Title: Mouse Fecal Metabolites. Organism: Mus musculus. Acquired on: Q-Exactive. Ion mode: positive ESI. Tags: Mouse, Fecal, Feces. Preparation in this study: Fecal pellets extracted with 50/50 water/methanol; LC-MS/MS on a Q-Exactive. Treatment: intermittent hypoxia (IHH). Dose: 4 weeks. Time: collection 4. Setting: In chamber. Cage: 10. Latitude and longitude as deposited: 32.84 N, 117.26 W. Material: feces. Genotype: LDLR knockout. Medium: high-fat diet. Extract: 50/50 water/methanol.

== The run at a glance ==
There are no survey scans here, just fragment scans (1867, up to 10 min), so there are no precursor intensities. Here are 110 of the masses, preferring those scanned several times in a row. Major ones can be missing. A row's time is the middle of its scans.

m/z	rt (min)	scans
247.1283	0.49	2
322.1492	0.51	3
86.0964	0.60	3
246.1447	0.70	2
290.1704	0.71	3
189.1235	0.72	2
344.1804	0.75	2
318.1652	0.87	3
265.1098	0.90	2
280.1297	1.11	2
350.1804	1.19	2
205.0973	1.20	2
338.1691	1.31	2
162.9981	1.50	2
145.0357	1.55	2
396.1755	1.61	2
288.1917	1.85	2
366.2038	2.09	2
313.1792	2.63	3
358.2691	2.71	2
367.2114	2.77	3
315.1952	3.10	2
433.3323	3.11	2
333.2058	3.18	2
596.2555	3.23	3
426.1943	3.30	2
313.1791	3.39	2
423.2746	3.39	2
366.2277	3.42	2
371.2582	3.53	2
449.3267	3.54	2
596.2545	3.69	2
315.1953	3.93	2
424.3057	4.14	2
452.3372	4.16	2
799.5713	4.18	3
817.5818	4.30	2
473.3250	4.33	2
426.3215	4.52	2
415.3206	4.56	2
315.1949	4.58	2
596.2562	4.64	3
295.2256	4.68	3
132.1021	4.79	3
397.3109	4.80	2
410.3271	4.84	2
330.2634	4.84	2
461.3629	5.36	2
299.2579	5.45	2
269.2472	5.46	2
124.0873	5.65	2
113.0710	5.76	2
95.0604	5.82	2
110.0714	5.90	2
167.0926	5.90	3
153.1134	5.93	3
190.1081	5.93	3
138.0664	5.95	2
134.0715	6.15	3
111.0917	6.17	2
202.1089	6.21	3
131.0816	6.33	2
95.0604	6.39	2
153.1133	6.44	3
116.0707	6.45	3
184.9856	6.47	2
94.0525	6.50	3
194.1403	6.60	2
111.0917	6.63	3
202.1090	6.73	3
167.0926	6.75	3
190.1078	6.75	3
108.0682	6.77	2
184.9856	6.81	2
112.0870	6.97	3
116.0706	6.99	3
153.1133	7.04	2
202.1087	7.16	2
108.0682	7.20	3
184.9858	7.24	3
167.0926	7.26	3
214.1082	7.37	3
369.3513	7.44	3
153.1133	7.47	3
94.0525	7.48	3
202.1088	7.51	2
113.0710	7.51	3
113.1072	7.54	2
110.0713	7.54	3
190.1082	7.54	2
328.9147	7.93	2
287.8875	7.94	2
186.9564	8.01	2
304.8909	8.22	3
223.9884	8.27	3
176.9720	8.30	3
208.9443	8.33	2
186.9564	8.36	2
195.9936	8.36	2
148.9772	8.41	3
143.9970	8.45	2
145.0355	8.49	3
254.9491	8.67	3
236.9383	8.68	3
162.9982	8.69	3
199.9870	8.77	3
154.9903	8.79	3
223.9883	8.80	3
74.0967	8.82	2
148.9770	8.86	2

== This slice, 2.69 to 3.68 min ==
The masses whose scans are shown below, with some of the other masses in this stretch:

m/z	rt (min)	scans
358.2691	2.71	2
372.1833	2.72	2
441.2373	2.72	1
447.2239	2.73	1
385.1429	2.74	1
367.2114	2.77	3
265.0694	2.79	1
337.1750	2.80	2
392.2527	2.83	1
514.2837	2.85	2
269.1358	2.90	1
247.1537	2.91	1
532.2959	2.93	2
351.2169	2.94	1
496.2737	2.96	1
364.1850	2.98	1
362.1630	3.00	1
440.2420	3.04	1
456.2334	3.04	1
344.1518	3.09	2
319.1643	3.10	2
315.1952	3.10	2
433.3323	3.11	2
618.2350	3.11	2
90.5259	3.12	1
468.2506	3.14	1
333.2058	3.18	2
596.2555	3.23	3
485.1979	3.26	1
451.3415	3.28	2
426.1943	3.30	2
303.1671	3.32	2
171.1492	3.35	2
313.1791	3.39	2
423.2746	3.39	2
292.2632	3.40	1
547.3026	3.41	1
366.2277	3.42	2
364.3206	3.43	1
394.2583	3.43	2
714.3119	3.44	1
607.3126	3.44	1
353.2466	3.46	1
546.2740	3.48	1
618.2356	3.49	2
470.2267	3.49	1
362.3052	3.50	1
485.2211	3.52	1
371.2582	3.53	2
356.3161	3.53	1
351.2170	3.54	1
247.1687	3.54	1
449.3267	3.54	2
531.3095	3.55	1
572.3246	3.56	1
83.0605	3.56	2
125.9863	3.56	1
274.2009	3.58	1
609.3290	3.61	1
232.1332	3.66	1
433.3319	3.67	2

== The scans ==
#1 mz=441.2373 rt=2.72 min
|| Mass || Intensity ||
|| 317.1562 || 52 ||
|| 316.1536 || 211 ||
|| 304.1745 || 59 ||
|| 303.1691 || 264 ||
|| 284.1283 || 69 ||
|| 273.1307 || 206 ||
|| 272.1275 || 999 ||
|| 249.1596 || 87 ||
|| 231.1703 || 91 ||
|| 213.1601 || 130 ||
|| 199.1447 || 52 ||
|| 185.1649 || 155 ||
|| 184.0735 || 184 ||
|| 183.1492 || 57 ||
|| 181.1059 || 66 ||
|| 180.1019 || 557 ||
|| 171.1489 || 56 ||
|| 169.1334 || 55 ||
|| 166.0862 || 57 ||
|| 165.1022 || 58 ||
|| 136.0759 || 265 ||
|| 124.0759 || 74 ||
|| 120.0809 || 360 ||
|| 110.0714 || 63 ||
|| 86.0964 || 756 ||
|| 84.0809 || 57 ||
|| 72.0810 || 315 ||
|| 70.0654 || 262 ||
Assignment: Fragments with one fitting formula: 120.0809 C8H10N+, 86.0964 C5H12N+, 84.0809 C5H10N+, 72.0810 C4H10N+, 70.0654 C4H8N+. Ranked ion formulas (unconfirmed): C25H33N2O5+ 0.29.

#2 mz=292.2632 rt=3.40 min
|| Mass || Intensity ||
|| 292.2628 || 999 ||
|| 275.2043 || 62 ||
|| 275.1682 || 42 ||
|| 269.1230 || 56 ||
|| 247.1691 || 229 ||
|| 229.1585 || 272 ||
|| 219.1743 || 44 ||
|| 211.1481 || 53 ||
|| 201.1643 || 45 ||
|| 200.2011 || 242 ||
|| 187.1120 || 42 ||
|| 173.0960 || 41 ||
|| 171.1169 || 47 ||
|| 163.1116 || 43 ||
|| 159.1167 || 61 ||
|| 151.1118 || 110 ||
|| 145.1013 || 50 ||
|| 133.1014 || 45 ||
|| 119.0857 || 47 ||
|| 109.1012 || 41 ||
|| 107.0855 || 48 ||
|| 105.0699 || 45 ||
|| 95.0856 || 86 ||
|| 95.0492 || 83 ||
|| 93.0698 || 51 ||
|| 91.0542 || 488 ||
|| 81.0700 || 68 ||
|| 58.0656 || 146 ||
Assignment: Ion C19H34NO+, likely [M]+ of C19H34NO; structure open. Estimated probability 0.85.
Annotated peaks: 58.0656: C3H8N+; 81.0700: C6H9+; 91.0542: C7H7+; 93.0698: C7H9+; 95.0492: C6H7O+; 95.0856: C7H11+; 105.0699: C8H9+; 107.0855: C8H11+; 109.1012: C8H13+; 119.0857: C9H11+; 133.1014: C10H13+; 145.1013: C11H13+; 151.1118: C10H15O+; 159.1167: C12H15+; 163.1116: C11H15O+; 200.2011: C12H26NO+; 219.1743: C15H23O+; 292.2628: precursor
Candidates for C19H34NO [M]+, with the chance of each: 0.17 C[N+](C)(CCCCCCCCCCO)Cc1ccccc1 (in silico); 0.83 none of these

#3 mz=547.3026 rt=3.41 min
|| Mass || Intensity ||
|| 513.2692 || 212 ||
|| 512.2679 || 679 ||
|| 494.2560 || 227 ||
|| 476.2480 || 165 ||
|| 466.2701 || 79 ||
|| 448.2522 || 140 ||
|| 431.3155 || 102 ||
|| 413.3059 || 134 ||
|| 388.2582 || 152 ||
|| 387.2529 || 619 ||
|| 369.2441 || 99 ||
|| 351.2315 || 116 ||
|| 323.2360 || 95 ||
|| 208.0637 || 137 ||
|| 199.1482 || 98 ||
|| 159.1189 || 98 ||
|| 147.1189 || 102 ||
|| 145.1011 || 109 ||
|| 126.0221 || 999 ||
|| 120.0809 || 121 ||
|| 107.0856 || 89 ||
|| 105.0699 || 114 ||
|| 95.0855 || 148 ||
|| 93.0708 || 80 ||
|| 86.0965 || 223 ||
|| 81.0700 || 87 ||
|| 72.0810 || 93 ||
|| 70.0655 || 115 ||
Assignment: Best ion formula, uncertain: C26H47N2O8S+. This ion alone may not settle the call. Estimated probability 0.75.
Annotated peaks: 70.0655: C4H8N+; 72.0810: C4H10N+; 81.0700: C6H9+; 86.0965: C5H12N+; 93.0708: C7H9+; 95.0855: C7H11+; 105.0699: C8H9+; 107.0856: C8H11+; 120.0809: C8H10N+; 126.0221: C2H8NO3S+; 145.1011: C11H13+; 199.1482: C15H19+; 208.0637: C7H14NO4S+; 387.2529: C24H35O4+; 413.3059: C24H45O3S+; 448.2522: C25H38NO4S+; 476.2480: C26H38NO5S+; 494.2560: C26H40NO6S+; 512.2679: C26H42NO7S+

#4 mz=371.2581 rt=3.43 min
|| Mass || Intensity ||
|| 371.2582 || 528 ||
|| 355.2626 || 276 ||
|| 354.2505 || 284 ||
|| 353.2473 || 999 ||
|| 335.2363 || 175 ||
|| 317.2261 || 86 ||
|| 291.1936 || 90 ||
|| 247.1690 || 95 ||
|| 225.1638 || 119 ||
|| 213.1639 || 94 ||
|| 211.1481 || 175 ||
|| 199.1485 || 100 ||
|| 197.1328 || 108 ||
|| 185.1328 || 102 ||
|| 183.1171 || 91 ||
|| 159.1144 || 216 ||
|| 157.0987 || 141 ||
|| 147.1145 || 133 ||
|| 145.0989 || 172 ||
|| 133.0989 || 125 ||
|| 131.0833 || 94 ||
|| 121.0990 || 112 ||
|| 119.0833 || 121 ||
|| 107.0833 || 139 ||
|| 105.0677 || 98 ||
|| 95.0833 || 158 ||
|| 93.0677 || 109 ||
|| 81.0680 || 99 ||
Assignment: The ion is C24H35O3+. This scan alone may not settle the call.

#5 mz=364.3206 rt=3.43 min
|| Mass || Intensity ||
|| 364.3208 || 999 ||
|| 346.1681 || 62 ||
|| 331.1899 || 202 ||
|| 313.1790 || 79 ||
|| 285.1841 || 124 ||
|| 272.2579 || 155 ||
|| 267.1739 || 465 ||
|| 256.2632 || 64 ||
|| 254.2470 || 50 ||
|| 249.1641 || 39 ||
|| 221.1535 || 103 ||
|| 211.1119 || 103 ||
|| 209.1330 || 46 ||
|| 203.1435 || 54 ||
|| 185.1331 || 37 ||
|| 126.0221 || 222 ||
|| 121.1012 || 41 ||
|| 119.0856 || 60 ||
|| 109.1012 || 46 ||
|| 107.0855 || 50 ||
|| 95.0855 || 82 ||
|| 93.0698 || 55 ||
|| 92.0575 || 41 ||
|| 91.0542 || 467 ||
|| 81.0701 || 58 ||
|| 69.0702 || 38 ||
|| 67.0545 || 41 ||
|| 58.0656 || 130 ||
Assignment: The ion is C23H42NO2+.

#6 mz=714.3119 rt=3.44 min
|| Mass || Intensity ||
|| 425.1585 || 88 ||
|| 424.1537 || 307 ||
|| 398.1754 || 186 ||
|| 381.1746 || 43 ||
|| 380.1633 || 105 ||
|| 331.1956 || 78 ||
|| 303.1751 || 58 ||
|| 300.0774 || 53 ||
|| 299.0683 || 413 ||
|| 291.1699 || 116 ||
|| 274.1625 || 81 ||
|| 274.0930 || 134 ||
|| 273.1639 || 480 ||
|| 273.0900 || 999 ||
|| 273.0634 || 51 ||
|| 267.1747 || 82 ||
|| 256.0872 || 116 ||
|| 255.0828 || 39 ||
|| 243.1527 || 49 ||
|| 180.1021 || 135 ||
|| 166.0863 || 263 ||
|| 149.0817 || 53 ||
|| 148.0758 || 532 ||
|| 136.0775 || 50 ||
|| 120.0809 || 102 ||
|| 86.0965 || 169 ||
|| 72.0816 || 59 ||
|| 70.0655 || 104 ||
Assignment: Fragments with one fitting formula: 120.0809 C8H10N+, 86.0965 C5H12N+, 72.0816 C4H10N+, 70.0655 C4H8N+.

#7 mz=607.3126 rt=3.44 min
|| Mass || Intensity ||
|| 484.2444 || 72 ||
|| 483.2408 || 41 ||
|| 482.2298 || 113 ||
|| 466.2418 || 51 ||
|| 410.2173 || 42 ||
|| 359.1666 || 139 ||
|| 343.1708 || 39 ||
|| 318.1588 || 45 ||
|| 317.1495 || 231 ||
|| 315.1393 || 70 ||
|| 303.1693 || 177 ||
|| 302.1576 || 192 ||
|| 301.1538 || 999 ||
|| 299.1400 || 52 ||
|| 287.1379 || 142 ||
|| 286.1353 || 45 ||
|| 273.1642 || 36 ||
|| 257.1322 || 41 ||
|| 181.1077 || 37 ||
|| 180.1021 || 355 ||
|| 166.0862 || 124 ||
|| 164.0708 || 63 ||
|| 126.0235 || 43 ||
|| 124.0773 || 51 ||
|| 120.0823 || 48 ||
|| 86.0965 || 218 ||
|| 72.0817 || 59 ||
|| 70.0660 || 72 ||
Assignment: Ion C33H43N4O7+, likely [M+H]+ of C33H42N4O7; structure open. Estimated probability 0.73.
Annotated peaks: 70.0660: C4H8N+; 72.0817: C4H10N+; 86.0965: C5H12N+; 164.0708: C9H10NO2+; 166.0862: C9H12NO2+; 180.1021: C10H14NO2+; 257.1322: C20H17+; 287.1379: C16H19N2O3+; 299.1400: C17H19N2O3+; 301.1538: C17H21N2O3+; 303.1693: C17H23N2O3+; 315.1393: C22H19O2+; 317.1495: C17H21N2O4+; 318.1588: C20H20N3O+; 359.1666: C24H23O3+; 410.2173: C21H32NO7+; 484.2444: C26H34N3O6+

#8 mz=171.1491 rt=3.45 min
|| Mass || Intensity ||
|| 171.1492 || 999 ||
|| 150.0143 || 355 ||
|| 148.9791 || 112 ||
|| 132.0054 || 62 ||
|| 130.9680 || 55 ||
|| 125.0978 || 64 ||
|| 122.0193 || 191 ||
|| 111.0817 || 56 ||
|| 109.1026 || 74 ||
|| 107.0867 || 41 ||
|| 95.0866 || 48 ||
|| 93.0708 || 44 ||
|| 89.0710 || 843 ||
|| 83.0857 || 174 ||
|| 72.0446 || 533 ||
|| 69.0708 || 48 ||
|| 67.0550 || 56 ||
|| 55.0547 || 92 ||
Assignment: Tentatively 3-Cyclohexyl-1,1-dimethylurea, CN(C)C(=O)NC1CCCCC1 (C9H18N2O, [M+H]+). Estimated probability 0.62.
Annotated peaks: 55.0547: C4H7+; 67.0550: C5H7+; 69.0708: C5H9+; 72.0446: C3H6NO+; 83.0857: C6H11+; 89.0710: C3H9N2O+; 93.0708: C7H9+; 95.0866: C7H11+; 171.1492: precursor
Candidates for C9H18N2O [M+H]+, with the chance of each: 0.62 3-Cyclohexyl-1,1-dimethylurea, CN(C)C(=O)NC1CCCCC1; 0.38 none of these

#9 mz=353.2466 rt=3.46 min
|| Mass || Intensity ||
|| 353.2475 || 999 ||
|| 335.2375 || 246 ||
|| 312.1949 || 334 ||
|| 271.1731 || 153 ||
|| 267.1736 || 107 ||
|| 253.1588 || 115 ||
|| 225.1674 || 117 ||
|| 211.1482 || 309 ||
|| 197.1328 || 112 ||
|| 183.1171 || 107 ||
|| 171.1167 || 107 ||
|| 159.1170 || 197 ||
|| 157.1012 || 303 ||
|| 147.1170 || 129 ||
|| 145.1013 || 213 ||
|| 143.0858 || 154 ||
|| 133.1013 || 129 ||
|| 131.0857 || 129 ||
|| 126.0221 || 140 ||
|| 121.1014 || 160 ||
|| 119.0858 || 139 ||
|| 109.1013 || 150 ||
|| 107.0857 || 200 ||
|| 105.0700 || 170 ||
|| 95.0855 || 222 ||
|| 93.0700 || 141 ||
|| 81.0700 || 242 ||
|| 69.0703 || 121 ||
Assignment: The ion is C24H33O2+. Possibly formed in the source. Estimated probability 0.99.
Annotated peaks: 69.0703: C5H9+; 81.0700: C6H9+; 93.0700: C7H9+; 95.0855: C7H11+; 105.0700: C8H9+; 107.0857: C8H11+; 109.1013: C8H13+; 119.0858: C9H11+; 121.1014: C9H13+; 131.0857: C10H11+; 133.1013: C10H13+; 143.0858: C11H11+; 145.1013: C11H13+; 147.1170: C11H15+; 157.1012: C12H13+; 159.1170: C12H15+; 171.1167: C13H15+; 183.1171: C14H15+; 197.1328: C15H17+; 211.1482: C16H19+; 253.1588: C18H21O+; 267.1736: C19H23O+; 335.2375: C24H31O+; 353.2475: precursor

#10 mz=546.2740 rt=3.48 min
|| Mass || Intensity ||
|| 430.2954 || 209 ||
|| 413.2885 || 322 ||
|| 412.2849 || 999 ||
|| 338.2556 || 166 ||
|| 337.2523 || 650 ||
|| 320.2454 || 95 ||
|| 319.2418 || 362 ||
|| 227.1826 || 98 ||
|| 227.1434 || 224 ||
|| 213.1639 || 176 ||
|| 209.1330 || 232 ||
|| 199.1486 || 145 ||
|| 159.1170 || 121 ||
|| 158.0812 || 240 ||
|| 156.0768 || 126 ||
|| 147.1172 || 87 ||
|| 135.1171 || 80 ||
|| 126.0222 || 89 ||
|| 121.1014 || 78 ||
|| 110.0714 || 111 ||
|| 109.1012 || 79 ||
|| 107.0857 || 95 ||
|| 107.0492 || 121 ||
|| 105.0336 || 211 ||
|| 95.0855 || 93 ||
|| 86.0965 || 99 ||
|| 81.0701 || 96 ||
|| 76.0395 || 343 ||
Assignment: [M+H]+ of C26H43NO9S; a weak lead is CC(CCC(=O)NCC(=O)O)C1CCC2C3C(O)CC4CC(OS(=O)(=O)O)CCC4(C)C3CC(O)C12C or something close to it. Estimated probability 0.52. Likely class: Steroids and steroid derivatives.
Annotated peaks: 76.0395: C2H6NO2+; 81.0701: C6H9+; 86.0965: C5H12N+; 95.0855: C7H11+; 105.0336: C7H5O+; 107.0492: C7H7O+; 107.0857: C8H11+; 109.1012: C8H13+; 121.1014: C9H13+; 126.0222: C2H8NO3S+; 135.1171: C10H15+; 147.1172: C11H15+; 158.0812: C7H12NO3+; 159.1170: C12H15+; 199.1486: C15H19+; 209.1330: C16H17+; 213.1639: C16H21+; 227.1434: C16H19O+; 227.1826: C14H27S+; 319.2418: C24H31+; 337.2523: C24H33O+; 412.2849: C23H40O6+•
Candidates for C26H43NO9S [M+H]+, with the chance of each: 0.20 CC(CCC(=O)NCC(=O)O)C1CCC2C3C(O)CC4CC(OS(=O)(=O)O)CCC4(C)C3CC(O)C12C; 0.06 CC(CCC(=O)NCC(=O)O)C1CCC2C3C(OS(=O)(=O)O)CC4CC(O)CCC4(C)C3CC(O)C12C; 0.74 none of these

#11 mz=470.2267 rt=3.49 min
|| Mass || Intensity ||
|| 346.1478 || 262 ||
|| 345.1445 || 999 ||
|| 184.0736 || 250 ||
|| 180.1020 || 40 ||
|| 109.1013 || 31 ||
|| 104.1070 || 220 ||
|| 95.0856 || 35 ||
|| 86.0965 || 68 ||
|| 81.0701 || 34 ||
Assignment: Fragments with one fitting formula: 104.1070 C5H14NO+, 86.0965 C5H12N+.

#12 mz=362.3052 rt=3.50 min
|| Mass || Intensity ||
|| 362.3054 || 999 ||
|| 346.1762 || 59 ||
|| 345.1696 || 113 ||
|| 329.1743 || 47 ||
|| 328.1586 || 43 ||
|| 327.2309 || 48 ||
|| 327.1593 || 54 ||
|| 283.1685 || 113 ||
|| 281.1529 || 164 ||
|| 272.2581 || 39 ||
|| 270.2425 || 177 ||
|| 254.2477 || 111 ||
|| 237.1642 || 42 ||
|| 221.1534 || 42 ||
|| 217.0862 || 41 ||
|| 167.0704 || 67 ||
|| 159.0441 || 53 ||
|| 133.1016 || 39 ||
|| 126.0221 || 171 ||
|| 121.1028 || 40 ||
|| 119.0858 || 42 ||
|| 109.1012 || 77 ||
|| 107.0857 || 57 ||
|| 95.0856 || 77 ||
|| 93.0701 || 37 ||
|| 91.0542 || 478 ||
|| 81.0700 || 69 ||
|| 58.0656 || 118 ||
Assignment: [M]+ of C23H40NO2; a weak lead is C[N+](C)(CCCCCCCCCCCCCC(=O)O)Cc1ccccc1 or something close to it. Estimated probability 0.62.
Annotated peaks: 58.0656: C3H8N+; 81.0700: C6H9+; 91.0542: C7H7+; 93.0701: C7H9+; 95.0856: C7H11+; 107.0857: C8H11+; 109.1012: C8H13+; 119.0858: C9H11+; 133.1016: C10H13+; 221.1534: C14H21O2+; 254.2477: C16H32NO+; 270.2425: C16H32NO2+; 272.2581: C16H34NO2+; 362.3054: precursor

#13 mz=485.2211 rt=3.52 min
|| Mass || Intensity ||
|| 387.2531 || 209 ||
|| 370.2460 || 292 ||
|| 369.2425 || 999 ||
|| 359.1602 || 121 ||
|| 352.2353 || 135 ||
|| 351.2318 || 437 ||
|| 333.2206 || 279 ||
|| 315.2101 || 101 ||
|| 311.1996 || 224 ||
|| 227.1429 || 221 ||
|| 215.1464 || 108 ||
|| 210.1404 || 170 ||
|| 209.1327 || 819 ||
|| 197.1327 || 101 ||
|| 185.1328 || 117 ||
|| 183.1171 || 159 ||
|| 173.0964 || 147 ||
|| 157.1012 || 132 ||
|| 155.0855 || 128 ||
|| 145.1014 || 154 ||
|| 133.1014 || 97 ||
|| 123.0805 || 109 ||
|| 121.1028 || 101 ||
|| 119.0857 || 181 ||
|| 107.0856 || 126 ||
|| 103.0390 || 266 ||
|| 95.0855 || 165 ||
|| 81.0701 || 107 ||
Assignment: Ion C24H37O8S+, likely [M+H]+ of C24H36O8S; structure open. Estimated probability 0.87. Likely class: Steroids and steroid derivatives.
Annotated peaks: 81.0701: C6H9+; 95.0855: C7H11+; 103.0390: C4H7O3+; 107.0856: C8H11+; 119.0857: C9H11+; 123.0805: C8H11O+; 133.1014: C10H13+; 145.1014: C11H13+; 155.0855: C12H11+; 157.1012: C12H13+; 173.0964: C12H13O+; 183.1171: C14H15+; 185.1328: C14H17+; 197.1327: C15H17+; 209.1327: C16H17+; 210.1404: C16H18+•; 215.1464: C12H23OS+; 227.1429: C16H19O+; 311.1996: C21H27O2+; 387.2531: C24H35O4+

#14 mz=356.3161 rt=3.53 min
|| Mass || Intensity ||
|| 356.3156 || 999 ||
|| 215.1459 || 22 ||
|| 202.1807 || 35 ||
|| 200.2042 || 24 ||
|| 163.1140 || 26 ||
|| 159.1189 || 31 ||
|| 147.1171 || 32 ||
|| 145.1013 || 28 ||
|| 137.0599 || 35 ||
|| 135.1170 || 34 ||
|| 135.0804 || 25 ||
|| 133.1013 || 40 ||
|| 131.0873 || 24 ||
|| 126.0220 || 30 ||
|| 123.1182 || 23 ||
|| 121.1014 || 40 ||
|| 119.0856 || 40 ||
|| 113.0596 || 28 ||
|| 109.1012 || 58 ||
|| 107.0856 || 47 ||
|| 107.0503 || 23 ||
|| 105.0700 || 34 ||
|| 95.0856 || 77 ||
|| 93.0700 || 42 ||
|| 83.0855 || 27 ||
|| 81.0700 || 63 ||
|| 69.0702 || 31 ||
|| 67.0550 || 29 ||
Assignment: Best ion formula, uncertain: C21H42NO3+. Estimated probability 0.61.
Annotated peaks: 67.0550: C5H7+; 69.0702: C5H9+; 81.0700: C6H9+; 83.0855: C6H11+; 93.0700: C7H9+; 95.0856: C7H11+; 105.0700: C8H9+; 107.0503: C7H7O+; 107.0856: C8H11+; 109.1012: C8H13+; 113.0596: C6H9O2+; 119.0856: C9H11+; 121.1014: C9H13+; 133.1013: C10H13+; 135.0804: C9H11O+; 135.1170: C10H15+; 137.0599: C8H9O2+; 145.1013: C11H13+; 147.1171: C11H15+; 202.1807: C11H24NO2+; 356.3156: precursor

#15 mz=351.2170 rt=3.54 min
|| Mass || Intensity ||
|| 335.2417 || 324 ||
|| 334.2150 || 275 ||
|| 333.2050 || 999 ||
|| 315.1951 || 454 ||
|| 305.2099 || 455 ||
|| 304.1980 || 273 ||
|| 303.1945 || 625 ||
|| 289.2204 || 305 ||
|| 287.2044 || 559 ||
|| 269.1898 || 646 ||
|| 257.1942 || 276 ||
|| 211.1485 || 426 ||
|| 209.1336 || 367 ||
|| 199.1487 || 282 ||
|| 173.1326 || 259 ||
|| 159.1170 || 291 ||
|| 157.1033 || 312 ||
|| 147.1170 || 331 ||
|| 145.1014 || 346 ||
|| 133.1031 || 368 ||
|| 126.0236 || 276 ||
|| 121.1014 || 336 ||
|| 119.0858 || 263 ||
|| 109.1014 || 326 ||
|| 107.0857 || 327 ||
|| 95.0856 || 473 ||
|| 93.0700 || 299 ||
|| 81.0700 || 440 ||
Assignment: Losses from the precursor: 2 H2O to 315.1951. Ranked ion formulas (unconfirmed): C20H31O5+ 0.84. The first would be C20H30O5 as [M+H]+. If C20H31O5+: assigned ions: 333.2050 C20H29O4+, 315.1951 C20H27O3+, 305.2099 C19H29O3+, 303.1945 C19H27O3+, 269.1898 C19H25O+, 199.1487 C15H19+, 173.1326 C13H17+, 159.1170 C12H15+, 147.1170 C11H15+, 145.1014 C11H13+, 121.1014 C9H13+, 119.0858 C9H11+, 109.1014 C8H13+, 107.0857 C8H11+, 95.0856 C7H11+, 93.0700 C7H9+, 81.0700 C6H9+. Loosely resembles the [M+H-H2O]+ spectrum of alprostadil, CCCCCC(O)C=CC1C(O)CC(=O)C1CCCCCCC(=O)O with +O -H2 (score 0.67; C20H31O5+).

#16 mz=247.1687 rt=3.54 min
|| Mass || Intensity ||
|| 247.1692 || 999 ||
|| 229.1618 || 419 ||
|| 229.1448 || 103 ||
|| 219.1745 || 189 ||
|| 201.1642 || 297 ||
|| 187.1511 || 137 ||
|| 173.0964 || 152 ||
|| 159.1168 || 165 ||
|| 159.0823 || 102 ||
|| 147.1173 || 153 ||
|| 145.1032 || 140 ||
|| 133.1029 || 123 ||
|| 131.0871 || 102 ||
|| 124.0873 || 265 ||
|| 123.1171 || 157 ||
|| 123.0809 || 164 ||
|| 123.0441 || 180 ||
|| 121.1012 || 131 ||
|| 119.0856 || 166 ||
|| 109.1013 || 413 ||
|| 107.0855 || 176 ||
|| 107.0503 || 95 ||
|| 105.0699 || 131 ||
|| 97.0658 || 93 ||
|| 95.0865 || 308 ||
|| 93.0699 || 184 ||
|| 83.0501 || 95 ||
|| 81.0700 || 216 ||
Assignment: The ion is C16H23O2+. Estimated probability 1.00.
Annotated peaks: 81.0700: C6H9+; 83.0501: C5H7O+; 93.0699: C7H9+; 95.0865: C7H11+; 97.0658: C6H9O+; 105.0699: C8H9+; 107.0503: C7H7O+; 107.0855: C8H11+; 109.1013: C8H13+; 119.0856: C9H11+; 121.1012: C9H13+; 123.0441: C7H7O2+; 123.0809: C8H11O+; 123.1171: C9H15+; 147.1173: C11H15+; 159.1168: C12H15+; 173.0964: C12H13O+; 201.1642: C15H21+; 219.1745: C15H23O+; 247.1692: precursor

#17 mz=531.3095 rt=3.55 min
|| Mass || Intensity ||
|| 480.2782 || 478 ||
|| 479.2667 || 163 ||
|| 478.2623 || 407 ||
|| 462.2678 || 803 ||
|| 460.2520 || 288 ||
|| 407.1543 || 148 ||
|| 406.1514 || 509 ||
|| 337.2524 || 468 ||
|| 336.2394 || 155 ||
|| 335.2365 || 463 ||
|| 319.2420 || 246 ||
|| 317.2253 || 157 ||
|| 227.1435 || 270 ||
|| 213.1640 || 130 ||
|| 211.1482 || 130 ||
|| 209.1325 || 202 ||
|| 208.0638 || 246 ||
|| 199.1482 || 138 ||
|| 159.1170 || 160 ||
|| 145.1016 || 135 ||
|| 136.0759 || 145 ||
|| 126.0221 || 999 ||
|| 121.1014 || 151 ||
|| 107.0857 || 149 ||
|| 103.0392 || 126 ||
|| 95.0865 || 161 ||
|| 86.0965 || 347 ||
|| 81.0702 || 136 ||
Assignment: Ion C26H47N2O7S+, likely [M+NH4]+ of C26H43NO7S; structure open. Estimated probability 0.86. Likely class: Steroids and steroid derivatives. This scan alone may not settle the call.
Annotated peaks: 81.0702: C6H9+; 86.0965: C5H12N+; 95.0865: C7H11+; 103.0392: C4H7O3+; 107.0857: C8H11+; 121.1014: C9H13+; 126.0221: C2H8NO3S+; 136.0759: C8H10NO+; 145.1016: C11H13+; 159.1170: C12H15+; 199.1482: C15H19+; 208.0638: C7H14NO4S+; 211.1482: C16H19+; 213.1640: C16H21+; 227.1435: C16H19O+; 460.2520: C26H38NO4S+; 478.2623: C26H40NO5S+
Candidates for C26H43NO7S [M+NH4]+, with the chance of each: 0.11 CC(CCC(=O)NCCS(=O)(=O)O)C1CCC2C3C(=O)C(O)C4CC(O)CCC4(C)C3CCC12C (in silico); 0.11 7-oxo-taurodeoxycholate, CC(CCC(=O)NCCS(=O)(=O)O)C1CCC2C3C(=O)CC4CC(O)CCC4(C)C3CC(O)C12C; 0.78 none of these

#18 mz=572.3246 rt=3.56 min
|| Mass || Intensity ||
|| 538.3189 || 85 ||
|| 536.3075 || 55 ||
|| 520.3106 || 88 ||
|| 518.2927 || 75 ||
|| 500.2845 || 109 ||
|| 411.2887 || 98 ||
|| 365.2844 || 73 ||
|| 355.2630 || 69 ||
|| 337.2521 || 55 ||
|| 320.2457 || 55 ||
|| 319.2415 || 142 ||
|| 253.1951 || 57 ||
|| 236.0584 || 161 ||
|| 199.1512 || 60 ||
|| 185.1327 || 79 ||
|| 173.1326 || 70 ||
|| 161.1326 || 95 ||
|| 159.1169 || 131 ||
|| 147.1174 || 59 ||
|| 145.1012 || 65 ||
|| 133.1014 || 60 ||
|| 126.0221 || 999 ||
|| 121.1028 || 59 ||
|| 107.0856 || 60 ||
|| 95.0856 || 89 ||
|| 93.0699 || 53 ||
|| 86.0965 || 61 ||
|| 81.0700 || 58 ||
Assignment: Ion C29H50NO8S+, likely [M+H]+ of C29H49NO8S; structure open. Estimated probability 0.74.
Annotated peaks: 81.0700: C6H9+; 86.0965: C5H12N+; 93.0699: C7H9+; 95.0856: C7H11+; 107.0856: C8H11+; 126.0221: C2H8NO3S+; 133.1014: C10H13+; 145.1012: C11H13+; 147.1174: C11H15+; 159.1169: C12H15+; 161.1326: C12H17+; 173.1326: C13H17+; 185.1327: C14H17+; 199.1512: C12H23S+; 236.0584: C8H14NO5S+; 253.1951: C19H25+; 355.2630: C24H35O2+; 365.2844: C26H37O+; 411.2887: C27H39O3+; 500.2845: C29H42NO4S+; 518.2927: C29H44NO5S+; 536.3075: C29H46NO6S+

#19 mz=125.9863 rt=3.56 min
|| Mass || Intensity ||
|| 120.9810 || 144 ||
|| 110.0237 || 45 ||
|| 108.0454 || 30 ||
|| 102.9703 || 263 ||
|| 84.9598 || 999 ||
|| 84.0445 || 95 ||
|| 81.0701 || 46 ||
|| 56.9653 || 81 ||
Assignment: Likely calcium adduct ion: CaC3H4NO2+. Estimated probability 0.65.

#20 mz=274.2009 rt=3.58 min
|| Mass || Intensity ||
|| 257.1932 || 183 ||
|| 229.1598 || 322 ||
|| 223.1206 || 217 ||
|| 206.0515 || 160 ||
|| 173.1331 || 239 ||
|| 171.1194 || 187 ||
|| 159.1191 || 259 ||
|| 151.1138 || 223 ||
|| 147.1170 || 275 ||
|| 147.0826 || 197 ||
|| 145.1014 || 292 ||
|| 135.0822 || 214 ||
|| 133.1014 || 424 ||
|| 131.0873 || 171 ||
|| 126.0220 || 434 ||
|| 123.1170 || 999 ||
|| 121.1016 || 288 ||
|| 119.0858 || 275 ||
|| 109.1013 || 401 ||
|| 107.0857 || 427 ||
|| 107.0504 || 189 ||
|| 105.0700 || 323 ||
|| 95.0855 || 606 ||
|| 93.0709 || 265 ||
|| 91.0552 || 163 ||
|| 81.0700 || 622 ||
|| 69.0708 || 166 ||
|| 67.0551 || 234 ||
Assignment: Ion C14H28NO4+, likely [M+NH4]+ of C14H24O4; structure open. This scan alone may not settle the call. Estimated probability 0.71.
Annotated peaks: 67.0551: C5H7+; 69.0708: C5H9+; 81.0700: C6H9+; 91.0552: C7H7+; 93.0709: C7H9+; 95.0855: C7H11+; 105.0700: C8H9+; 107.0857: C8H11+; 109.1013: C8H13+; 119.0858: C9H11+; 121.1016: C9H13+; 123.1170: C9H15+; 133.1014: C10H13+; 145.1014: C11H13+; 147.1170: C11H15+; 173.1331: C13H17+

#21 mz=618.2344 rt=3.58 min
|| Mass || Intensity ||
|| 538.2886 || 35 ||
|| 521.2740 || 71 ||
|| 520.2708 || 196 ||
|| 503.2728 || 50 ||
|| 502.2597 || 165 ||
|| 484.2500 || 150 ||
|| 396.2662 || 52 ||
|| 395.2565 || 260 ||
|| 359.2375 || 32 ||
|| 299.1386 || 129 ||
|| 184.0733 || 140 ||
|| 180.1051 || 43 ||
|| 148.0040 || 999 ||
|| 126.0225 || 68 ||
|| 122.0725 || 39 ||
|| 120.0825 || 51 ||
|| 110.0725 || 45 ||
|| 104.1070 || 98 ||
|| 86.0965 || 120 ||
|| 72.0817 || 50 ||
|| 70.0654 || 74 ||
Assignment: [M+Na]+ of C26H45NO10S2; a weak lead is 3-Sulfocholyltaurine, CC(CCC(=O)NCCS(=O)(=O)O)C1CCC2C3C(O)CC4CC(OS(=O)(=O)O)CCC4(C)C3CC(O)C12C or something close to it. Estimated probability 0.51. Likely class: Steroids and steroid derivatives.
Annotated peaks: 70.0654: C4H8N+; 72.0817: C4H10N+; 86.0965: C5H12N+; 104.1070: C5H14NO+; 126.0225: C2H8NO3S+; 180.1051: C7H18NO2S+; 520.2708: C26H43NNaO6S+
Candidates for C26H45NO10S2 [M+Na]+, with the chance of each: 0.13 3-Sulfocholyltaurine, CC(CCC(=O)NCCS(=O)(=O)O)C1CCC2C3C(O)CC4CC(OS(=O)(=O)O)CCC4(C)C3CC(O)C12C; 0.04 CC(CCC(=O)NCCS(=O)(=O)O)C1CCC2C3C(OS(=O)(=O)O)CC4CC(O)CCC4(C)C3CC(O)C12C; 0.83 none of these

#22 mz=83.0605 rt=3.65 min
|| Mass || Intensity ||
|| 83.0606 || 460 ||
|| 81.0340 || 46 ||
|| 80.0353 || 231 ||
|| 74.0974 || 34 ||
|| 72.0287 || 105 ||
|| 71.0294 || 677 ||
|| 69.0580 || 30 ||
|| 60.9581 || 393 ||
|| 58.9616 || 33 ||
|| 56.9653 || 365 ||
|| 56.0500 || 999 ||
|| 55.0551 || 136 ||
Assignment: The ion is C4H7N2+. This scan alone may not settle the call. Much of the strong signal is not assigned to this ion.

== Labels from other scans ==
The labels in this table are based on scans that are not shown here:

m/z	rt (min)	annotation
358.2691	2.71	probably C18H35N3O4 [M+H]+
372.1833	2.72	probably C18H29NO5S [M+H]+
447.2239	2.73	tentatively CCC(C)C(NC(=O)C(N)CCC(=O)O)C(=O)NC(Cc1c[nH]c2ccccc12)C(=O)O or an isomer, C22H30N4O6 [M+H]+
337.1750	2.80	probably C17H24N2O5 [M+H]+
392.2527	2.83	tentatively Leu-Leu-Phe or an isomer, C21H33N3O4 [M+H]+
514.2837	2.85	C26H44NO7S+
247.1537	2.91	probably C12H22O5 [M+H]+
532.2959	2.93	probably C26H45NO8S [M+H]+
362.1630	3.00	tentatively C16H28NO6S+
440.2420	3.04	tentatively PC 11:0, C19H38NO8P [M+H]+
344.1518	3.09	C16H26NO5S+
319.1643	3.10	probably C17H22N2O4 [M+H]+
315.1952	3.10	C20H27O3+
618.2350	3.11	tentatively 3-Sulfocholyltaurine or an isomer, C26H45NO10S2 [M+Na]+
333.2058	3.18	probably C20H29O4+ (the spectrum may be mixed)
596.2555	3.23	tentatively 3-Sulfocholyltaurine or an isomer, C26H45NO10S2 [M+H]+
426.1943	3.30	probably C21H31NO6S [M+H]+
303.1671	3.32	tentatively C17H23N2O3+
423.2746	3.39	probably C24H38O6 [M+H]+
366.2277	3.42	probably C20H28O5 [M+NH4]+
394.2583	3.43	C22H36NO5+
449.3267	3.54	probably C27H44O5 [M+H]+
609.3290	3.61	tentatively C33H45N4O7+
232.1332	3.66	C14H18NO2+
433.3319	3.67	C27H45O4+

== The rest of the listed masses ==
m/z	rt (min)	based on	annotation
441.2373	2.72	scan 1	unknown
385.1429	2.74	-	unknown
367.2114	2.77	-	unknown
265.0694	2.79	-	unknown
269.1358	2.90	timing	probably [M+Na]+ of the molecule that gives 247.1537 (C12H22O5)
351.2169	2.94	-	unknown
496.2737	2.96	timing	probably [M+H-2H2O]+ of the molecule that gives 532.2959 (C26H45NO8S)
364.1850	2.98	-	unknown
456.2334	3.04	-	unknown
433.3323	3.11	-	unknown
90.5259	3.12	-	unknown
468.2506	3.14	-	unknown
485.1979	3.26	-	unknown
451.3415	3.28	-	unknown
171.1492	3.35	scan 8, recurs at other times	tentatively 3-Cyclohexyl-1,1-dimethylurea, C9H18N2O [M+H]+ (perhaps background, or a peak's tail)
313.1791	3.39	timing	probably [M+H-2H2O]+ of the molecule that gives 366.2277 (C20H28O5)
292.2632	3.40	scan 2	probably C19H34NO [M]+
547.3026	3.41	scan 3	tentatively C26H47N2O8S+
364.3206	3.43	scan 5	probably C23H42NO2+
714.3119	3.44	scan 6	unknown
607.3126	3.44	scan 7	probably C33H42N4O7 [M+H]+
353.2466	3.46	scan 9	C24H33O2+
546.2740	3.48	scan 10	tentatively CC(CCC(=O)NCC(=O)O)C1CCC2C3C(O)CC4CC(OS(=O)(=O)O)CCC4(C)C3CC(O)C12C or an isomer, C26H43NO9S [M+H]+
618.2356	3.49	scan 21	tentatively 3-Sulfocholyltaurine or an isomer, C26H45NO10S2 [M+Na]+
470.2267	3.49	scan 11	unknown
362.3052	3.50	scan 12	tentatively C[N+](C)(CCCCCCCCCCCCCC(=O)O)Cc1ccccc1 or an isomer, C23H40NO2 [M]+
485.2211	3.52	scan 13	probably C24H36O8S [M+H]+
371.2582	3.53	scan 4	probably C24H35O3+
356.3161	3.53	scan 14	tentatively C21H42NO3+
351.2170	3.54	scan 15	unknown
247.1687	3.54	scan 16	C16H23O2+
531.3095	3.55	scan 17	probably C26H43NO7S [M+NH4]+
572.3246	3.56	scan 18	probably C29H49NO8S [M+H]+
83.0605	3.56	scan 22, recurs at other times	probably C4H7N2+ (the spectrum may be mixed) (perhaps background, or a peak's tail)
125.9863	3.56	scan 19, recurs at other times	probably a calcium adduct ion (perhaps background, or a peak's tail)
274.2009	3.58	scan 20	probably C14H24O4 [M+NH4]+

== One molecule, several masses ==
- At 2.91 min, 2 masses probably come from one molecule, C12H22O5: 247.1537 [M+H]+ and 269.1358 [M+Na]+.
- At 2.93 min, 2 masses probably come from one molecule, C26H45NO8S: 532.2959 [M+H]+ and 496.2737 [M+H-2H2O]+.
- At 3.42 min, 2 masses probably come from one molecule, C20H28O5: 366.2277 [M+NH4]+ and 313.1791 [M+H-2H2O]+.